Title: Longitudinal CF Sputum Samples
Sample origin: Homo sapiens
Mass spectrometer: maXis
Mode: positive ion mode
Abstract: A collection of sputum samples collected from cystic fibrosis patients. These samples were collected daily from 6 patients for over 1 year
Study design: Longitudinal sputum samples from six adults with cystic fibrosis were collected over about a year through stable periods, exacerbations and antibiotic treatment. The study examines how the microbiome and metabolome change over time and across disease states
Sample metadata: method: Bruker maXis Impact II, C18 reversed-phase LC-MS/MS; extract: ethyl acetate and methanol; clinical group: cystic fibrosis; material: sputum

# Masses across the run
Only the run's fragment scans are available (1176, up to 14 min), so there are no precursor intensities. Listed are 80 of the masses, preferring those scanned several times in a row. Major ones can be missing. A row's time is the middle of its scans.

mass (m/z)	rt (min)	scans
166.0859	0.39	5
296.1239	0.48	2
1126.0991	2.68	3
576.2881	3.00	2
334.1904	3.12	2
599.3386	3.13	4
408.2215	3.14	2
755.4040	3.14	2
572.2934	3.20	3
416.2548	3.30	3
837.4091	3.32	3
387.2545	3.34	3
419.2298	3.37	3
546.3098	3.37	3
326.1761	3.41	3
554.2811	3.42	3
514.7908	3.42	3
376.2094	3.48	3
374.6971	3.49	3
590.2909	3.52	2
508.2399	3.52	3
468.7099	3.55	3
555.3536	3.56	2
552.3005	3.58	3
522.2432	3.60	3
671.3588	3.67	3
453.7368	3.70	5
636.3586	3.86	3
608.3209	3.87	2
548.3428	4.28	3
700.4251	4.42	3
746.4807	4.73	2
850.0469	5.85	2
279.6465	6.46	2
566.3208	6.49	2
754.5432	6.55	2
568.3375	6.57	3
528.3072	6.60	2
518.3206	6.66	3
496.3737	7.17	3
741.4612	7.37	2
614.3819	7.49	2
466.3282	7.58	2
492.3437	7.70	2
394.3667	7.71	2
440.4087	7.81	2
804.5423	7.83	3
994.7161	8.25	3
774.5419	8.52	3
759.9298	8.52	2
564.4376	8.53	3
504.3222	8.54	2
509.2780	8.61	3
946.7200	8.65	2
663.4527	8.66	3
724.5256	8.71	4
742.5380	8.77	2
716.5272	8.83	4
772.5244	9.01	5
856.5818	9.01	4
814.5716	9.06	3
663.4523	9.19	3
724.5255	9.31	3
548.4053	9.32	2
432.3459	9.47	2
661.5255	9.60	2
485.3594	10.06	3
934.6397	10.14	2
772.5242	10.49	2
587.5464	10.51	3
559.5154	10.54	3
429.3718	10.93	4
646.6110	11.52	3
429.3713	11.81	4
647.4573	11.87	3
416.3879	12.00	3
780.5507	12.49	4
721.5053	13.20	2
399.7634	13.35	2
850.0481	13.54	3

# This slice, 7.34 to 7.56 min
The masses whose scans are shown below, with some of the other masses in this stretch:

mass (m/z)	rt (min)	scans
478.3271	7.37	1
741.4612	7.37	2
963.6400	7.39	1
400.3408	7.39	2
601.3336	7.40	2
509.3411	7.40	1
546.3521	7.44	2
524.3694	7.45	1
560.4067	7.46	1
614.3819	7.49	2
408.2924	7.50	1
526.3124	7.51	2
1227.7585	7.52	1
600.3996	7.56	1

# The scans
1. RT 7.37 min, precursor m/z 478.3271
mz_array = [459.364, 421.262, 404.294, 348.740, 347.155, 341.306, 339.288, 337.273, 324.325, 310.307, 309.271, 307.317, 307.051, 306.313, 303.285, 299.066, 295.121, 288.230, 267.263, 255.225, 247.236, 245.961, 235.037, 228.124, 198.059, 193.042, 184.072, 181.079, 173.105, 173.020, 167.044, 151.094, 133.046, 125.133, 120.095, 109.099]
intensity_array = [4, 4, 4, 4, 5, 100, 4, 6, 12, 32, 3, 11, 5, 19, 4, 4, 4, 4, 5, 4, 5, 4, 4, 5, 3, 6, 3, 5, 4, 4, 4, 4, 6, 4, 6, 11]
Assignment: Tentative composition C24H49NO6P+.

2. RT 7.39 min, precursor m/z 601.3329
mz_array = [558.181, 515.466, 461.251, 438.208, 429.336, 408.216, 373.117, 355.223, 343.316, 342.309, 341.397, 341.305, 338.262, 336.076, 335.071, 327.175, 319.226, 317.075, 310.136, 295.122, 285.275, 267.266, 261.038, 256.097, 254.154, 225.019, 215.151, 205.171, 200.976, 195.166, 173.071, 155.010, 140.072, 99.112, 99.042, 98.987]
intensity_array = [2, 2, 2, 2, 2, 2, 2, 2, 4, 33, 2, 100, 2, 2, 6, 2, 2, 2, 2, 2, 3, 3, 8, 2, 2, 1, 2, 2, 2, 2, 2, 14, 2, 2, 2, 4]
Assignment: Tentatively the lipid LPI 18:0 (C27H53O12P, [M+H]+). A better scan would help confirm this. (p = 0.69).
Fragment ions: m/z 341.305 C21H41O3+; m/z 261.038 C13H9O6+; m/z 155.010 C3H8O5P+

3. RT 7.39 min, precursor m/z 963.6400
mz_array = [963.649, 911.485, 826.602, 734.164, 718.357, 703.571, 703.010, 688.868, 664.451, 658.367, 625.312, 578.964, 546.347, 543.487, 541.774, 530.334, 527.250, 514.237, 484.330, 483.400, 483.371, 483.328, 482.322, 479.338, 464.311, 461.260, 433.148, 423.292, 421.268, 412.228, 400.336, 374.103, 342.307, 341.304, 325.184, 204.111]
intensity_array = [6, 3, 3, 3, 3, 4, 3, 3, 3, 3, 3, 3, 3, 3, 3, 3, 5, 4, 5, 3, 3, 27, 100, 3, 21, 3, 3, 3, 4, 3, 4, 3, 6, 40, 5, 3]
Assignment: Tentative composition C46H97N2O14P2+. A better scan would help confirm this. (p = 0.67).
Fragment ions: m/z 963.649 C46H97N2O14P2+ (precursor); m/z 482.322 C23H49NO7P+; m/z 464.311 C23H47NO6P+; m/z 421.268 C23H37N2O5+; m/z 341.304 C21H41O3+

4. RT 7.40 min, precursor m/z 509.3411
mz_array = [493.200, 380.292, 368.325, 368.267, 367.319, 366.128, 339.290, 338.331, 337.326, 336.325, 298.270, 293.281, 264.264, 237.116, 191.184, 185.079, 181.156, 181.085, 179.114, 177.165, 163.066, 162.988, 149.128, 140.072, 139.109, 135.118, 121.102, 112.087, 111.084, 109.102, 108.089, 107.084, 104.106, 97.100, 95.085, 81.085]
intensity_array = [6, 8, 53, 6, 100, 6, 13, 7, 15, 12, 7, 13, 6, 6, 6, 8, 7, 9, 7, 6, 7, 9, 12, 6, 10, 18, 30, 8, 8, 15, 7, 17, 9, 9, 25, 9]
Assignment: Tentatively the lipid LPC 17:1 (C25H50NO7P, [M+H]+). The selected precursor is its M+1 isotope peak. (p = 0.58)

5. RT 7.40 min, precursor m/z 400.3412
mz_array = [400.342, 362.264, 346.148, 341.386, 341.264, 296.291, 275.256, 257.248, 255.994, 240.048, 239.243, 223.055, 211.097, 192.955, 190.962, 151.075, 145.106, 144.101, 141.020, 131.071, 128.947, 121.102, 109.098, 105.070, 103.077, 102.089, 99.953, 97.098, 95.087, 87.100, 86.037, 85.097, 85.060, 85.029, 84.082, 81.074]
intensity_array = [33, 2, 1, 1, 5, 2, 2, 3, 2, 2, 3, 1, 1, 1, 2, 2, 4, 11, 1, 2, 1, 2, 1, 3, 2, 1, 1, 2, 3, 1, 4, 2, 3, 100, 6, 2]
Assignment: Tentative composition C23H46NO4+. (p = 0.68). Likely class: Fatty Acyls.
Fragment ions: m/z 400.342 C23H46NO4+ (precursor); m/z 144.101 C7H14NO2+; m/z 85.029 C4H5O2+

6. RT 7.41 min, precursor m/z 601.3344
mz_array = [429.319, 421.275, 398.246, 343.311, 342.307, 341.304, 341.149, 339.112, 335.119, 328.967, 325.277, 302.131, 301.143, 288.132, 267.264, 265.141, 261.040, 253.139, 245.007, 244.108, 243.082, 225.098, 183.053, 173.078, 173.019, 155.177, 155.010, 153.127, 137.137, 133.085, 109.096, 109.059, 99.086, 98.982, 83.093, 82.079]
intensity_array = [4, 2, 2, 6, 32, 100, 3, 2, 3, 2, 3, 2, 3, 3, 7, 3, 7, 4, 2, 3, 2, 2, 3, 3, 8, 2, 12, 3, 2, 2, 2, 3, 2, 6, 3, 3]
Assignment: Tentatively the lipid LPI 18:0 (C27H53O12P, [M+H]+). (p = 0.66).
Fragment ions: m/z 341.304 C21H41O3+; m/z 155.010 C3H8O5P+

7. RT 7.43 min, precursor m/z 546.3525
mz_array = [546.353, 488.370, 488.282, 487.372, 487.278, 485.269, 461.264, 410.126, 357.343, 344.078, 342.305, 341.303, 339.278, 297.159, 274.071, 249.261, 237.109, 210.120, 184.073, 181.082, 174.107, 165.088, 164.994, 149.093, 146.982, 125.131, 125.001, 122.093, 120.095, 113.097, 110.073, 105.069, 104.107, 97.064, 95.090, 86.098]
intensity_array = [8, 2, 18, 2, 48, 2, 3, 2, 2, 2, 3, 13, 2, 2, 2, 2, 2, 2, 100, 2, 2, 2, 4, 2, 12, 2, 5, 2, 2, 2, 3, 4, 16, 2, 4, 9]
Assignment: Composition C26H54NNaO7P+; not identified further. (p = 1.00).
Fragment ions: m/z 546.353 C26H54NNaO7P+ (precursor); m/z 487.278 C23H45NaO7P+ (C3H9N lost); m/z 341.303 C21H41O3+; m/z 146.982 C2H5NaO4P+; m/z 105.069 C8H9+; m/z 104.107 C5H14NO+

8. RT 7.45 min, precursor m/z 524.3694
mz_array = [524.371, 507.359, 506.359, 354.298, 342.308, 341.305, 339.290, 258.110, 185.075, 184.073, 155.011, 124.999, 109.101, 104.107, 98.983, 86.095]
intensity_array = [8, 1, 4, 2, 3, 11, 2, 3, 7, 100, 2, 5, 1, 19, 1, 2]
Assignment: lysophosphatidylcholine; LPC 18:0; C26H54NO7P; [M+H]+.
Fragment ions: m/z 524.371 C26H55NO7P+ (precursor); m/z 506.359 C26H53NO6P+ (H2O lost); m/z 341.305 C21H41O3+ (C5H14NO4P lost); m/z 184.073 C5H15NO4P+; m/z 124.999 C2H6O4P+; m/z 104.107 C5H14NO+

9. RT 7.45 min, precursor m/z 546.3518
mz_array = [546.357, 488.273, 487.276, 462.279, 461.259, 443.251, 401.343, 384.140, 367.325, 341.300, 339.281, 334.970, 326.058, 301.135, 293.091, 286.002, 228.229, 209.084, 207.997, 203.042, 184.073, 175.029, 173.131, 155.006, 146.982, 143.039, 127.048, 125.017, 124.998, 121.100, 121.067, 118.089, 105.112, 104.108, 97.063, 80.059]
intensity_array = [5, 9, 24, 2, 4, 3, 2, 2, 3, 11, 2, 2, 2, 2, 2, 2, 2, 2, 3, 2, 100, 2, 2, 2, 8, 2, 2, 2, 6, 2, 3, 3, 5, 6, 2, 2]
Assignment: Elutes with scan 8, and the two masses fit one molecule, C26H54NO7P, as [M+H]+ there and [M+Na]+ here. The ion is then C26H54NNaO7P+.
Fragment ions: m/z 546.357 C26H54NNaO7P+ (precursor); m/z 488.273 C22H44NNaO7P+ (C4H10 lost); m/z 487.276 C23H45NaO7P+ (C3H9N lost)

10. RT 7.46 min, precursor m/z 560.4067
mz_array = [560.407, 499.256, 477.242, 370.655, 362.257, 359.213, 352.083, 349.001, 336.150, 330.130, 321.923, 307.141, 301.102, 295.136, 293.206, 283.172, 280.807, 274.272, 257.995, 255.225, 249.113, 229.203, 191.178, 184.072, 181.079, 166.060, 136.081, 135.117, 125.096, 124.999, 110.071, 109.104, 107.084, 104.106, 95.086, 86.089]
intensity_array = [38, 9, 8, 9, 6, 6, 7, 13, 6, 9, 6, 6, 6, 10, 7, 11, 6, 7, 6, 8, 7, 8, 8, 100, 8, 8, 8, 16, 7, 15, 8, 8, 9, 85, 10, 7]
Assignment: Tentative composition C30H59NO6P+. (p = 0.75). Likely class: Glycerophospholipids.
Fragment ions: m/z 560.407 C30H59NO6P+ (precursor); m/z 135.117 C10H15+; m/z 125.096 C8H13O+; m/z 124.999 C2H6O4P+; m/z 107.084 C8H11+; m/z 104.106 C5H14NO+; m/z 95.086 C7H11+

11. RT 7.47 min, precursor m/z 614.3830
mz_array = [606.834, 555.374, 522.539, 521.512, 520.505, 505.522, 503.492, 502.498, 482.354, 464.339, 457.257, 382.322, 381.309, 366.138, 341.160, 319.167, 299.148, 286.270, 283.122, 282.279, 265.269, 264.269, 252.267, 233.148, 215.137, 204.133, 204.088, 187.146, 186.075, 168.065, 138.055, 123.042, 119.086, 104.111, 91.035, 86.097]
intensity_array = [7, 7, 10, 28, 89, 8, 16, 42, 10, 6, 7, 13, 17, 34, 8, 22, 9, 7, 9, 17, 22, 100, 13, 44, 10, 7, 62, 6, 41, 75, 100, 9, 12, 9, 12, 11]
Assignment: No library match. No confident formula. Low-mass fragments fit 168.065 C8H10NO3+, 138.055 C7H8NO2+, 119.086 C9H11+, 86.097 C5H12N+.

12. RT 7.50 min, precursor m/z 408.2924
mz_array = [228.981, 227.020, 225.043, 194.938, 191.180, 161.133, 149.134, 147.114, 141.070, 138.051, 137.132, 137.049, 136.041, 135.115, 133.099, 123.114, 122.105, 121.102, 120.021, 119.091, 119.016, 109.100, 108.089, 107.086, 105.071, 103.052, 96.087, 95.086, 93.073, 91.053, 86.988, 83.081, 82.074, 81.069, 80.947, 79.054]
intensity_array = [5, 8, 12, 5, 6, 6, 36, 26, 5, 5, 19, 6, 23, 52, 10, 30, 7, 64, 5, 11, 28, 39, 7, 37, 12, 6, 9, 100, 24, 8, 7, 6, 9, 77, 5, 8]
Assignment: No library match. No confident formula. Low-mass fragments fit 137.132 C10H17+, 95.086 C7H11+, 81.069 C6H9+, 79.054 C6H7+.

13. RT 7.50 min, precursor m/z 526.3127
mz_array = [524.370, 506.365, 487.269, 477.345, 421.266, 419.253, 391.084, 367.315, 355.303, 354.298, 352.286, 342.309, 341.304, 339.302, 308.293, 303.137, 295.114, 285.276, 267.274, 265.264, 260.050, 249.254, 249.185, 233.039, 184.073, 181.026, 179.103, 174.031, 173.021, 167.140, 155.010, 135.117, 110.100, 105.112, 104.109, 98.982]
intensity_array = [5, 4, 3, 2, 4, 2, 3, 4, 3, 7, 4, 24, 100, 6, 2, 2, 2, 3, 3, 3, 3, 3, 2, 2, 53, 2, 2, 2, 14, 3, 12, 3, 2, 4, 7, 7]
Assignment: Tentatively the lipid LPS 18:0 (C24H48NO9P, [M+H]+). (p = 0.56).
Fragment ions: m/z 354.298 C21H40NO3+ (C3H9O6P lost); m/z 341.304 C21H41O3+ (C3H8NO6P lost); m/z 184.073 C5H15NO4P+; m/z 173.021 C3H10O6P+; m/z 155.010 C3H8O5P+

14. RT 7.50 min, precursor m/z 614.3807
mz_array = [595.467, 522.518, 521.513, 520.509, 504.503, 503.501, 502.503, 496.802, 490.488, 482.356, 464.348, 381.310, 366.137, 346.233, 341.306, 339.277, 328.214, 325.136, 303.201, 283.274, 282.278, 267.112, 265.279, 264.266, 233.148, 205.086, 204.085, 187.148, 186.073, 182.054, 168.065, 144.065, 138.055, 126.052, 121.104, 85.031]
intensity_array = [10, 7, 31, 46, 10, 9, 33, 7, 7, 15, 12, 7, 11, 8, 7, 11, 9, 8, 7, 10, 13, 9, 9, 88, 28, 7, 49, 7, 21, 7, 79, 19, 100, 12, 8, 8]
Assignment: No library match. No confident formula. Low-mass fragments fit 168.065 C8H10NO3+, 144.065 C6H10NO3+.

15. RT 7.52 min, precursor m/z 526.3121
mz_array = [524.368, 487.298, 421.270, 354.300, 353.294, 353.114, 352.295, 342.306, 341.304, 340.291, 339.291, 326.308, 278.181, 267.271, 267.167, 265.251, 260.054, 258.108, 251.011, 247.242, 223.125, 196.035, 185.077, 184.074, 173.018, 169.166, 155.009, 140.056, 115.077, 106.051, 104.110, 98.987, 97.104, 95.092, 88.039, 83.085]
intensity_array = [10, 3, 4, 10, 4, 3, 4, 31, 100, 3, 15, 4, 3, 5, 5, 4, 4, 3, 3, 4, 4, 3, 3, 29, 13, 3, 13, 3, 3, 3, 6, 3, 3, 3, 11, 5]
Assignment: Tentatively the lipid LPS 18:0 (C24H48NO9P, [M+H]+). (p = 0.55).
Fragment ions: m/z 421.270 C21H42O6P+ (C3H7NO3 lost); m/z 354.300 C21H40NO3+ (C3H9O6P lost); m/z 341.304 C21H41O3+ (C3H8NO6P lost); m/z 155.009 C3H8O5P+; m/z 88.039 C3H6NO2+; m/z 83.085 C6H11+

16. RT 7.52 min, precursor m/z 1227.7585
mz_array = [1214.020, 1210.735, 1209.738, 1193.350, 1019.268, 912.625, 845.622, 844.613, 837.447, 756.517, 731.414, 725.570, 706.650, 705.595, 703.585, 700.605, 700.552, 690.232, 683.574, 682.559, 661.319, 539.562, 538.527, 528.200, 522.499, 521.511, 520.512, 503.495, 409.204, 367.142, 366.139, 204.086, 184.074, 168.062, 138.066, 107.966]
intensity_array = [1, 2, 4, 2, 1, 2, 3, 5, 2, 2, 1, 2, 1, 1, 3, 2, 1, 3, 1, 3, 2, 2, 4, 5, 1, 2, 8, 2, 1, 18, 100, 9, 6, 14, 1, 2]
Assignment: [M+H]+ of C60H110N2O23; a weak lead is CCCCCCCCCCCCCC=CC(O)C(COC1OC(CO)C(OC2OC(CO)C(OC3OC(CO)C(O)C(O)C3NC(C)=O)C(OC3OC(CO)C(O)C(O)C3O)C2O)C(O)C1O)NC(=O)CCCCCCCCCCCCCCC or something close to it. (p = 0.51).
Fragment ions: m/z 844.613 C46H86NO12+; m/z 204.086 C8H14NO5+

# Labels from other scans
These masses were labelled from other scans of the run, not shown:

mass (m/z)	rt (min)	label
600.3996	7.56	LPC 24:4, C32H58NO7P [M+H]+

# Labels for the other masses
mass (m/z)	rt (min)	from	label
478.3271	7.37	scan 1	tentatively C24H49NO6P+
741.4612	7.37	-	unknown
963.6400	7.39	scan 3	tentatively C46H97N2O14P2+
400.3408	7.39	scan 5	tentatively C23H46NO4+
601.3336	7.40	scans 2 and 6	tentatively LPI 18:0, C27H53O12P [M+H]+
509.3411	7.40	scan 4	perhaps an isotope peak of C25H51NO7P+
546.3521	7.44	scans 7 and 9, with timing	probably [M+Na]+ of the molecule that gives 524.3694 (LPC 18:0)
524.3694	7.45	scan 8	LPC 18:0, C26H54NO7P [M+H]+
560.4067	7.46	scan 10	tentatively C30H59NO6P+
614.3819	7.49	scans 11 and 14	unknown
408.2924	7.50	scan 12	unknown
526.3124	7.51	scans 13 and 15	tentatively LPS 18:0, C24H48NO9P [M+H]+
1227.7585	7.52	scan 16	tentatively CCCCCCCCCCCCCC=CC(O)C(COC1OC(CO)C(OC2OC(CO)C(OC3OC(CO)C(O)C(O)C3NC(C)=O)C(OC3OC(CO)C(O)C(O)C3O)C2O)C(O)C1O)NC(=O)CCCCCCCCCCCCCCC or an isomer, C60H110N2O23 [M+H]+

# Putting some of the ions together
- At 7.45 min, 2 masses probably come from one molecule, LPC 18:0 (C26H54NO7P): 524.3694 [M+H]+ and 546.3521 [M+Na]+.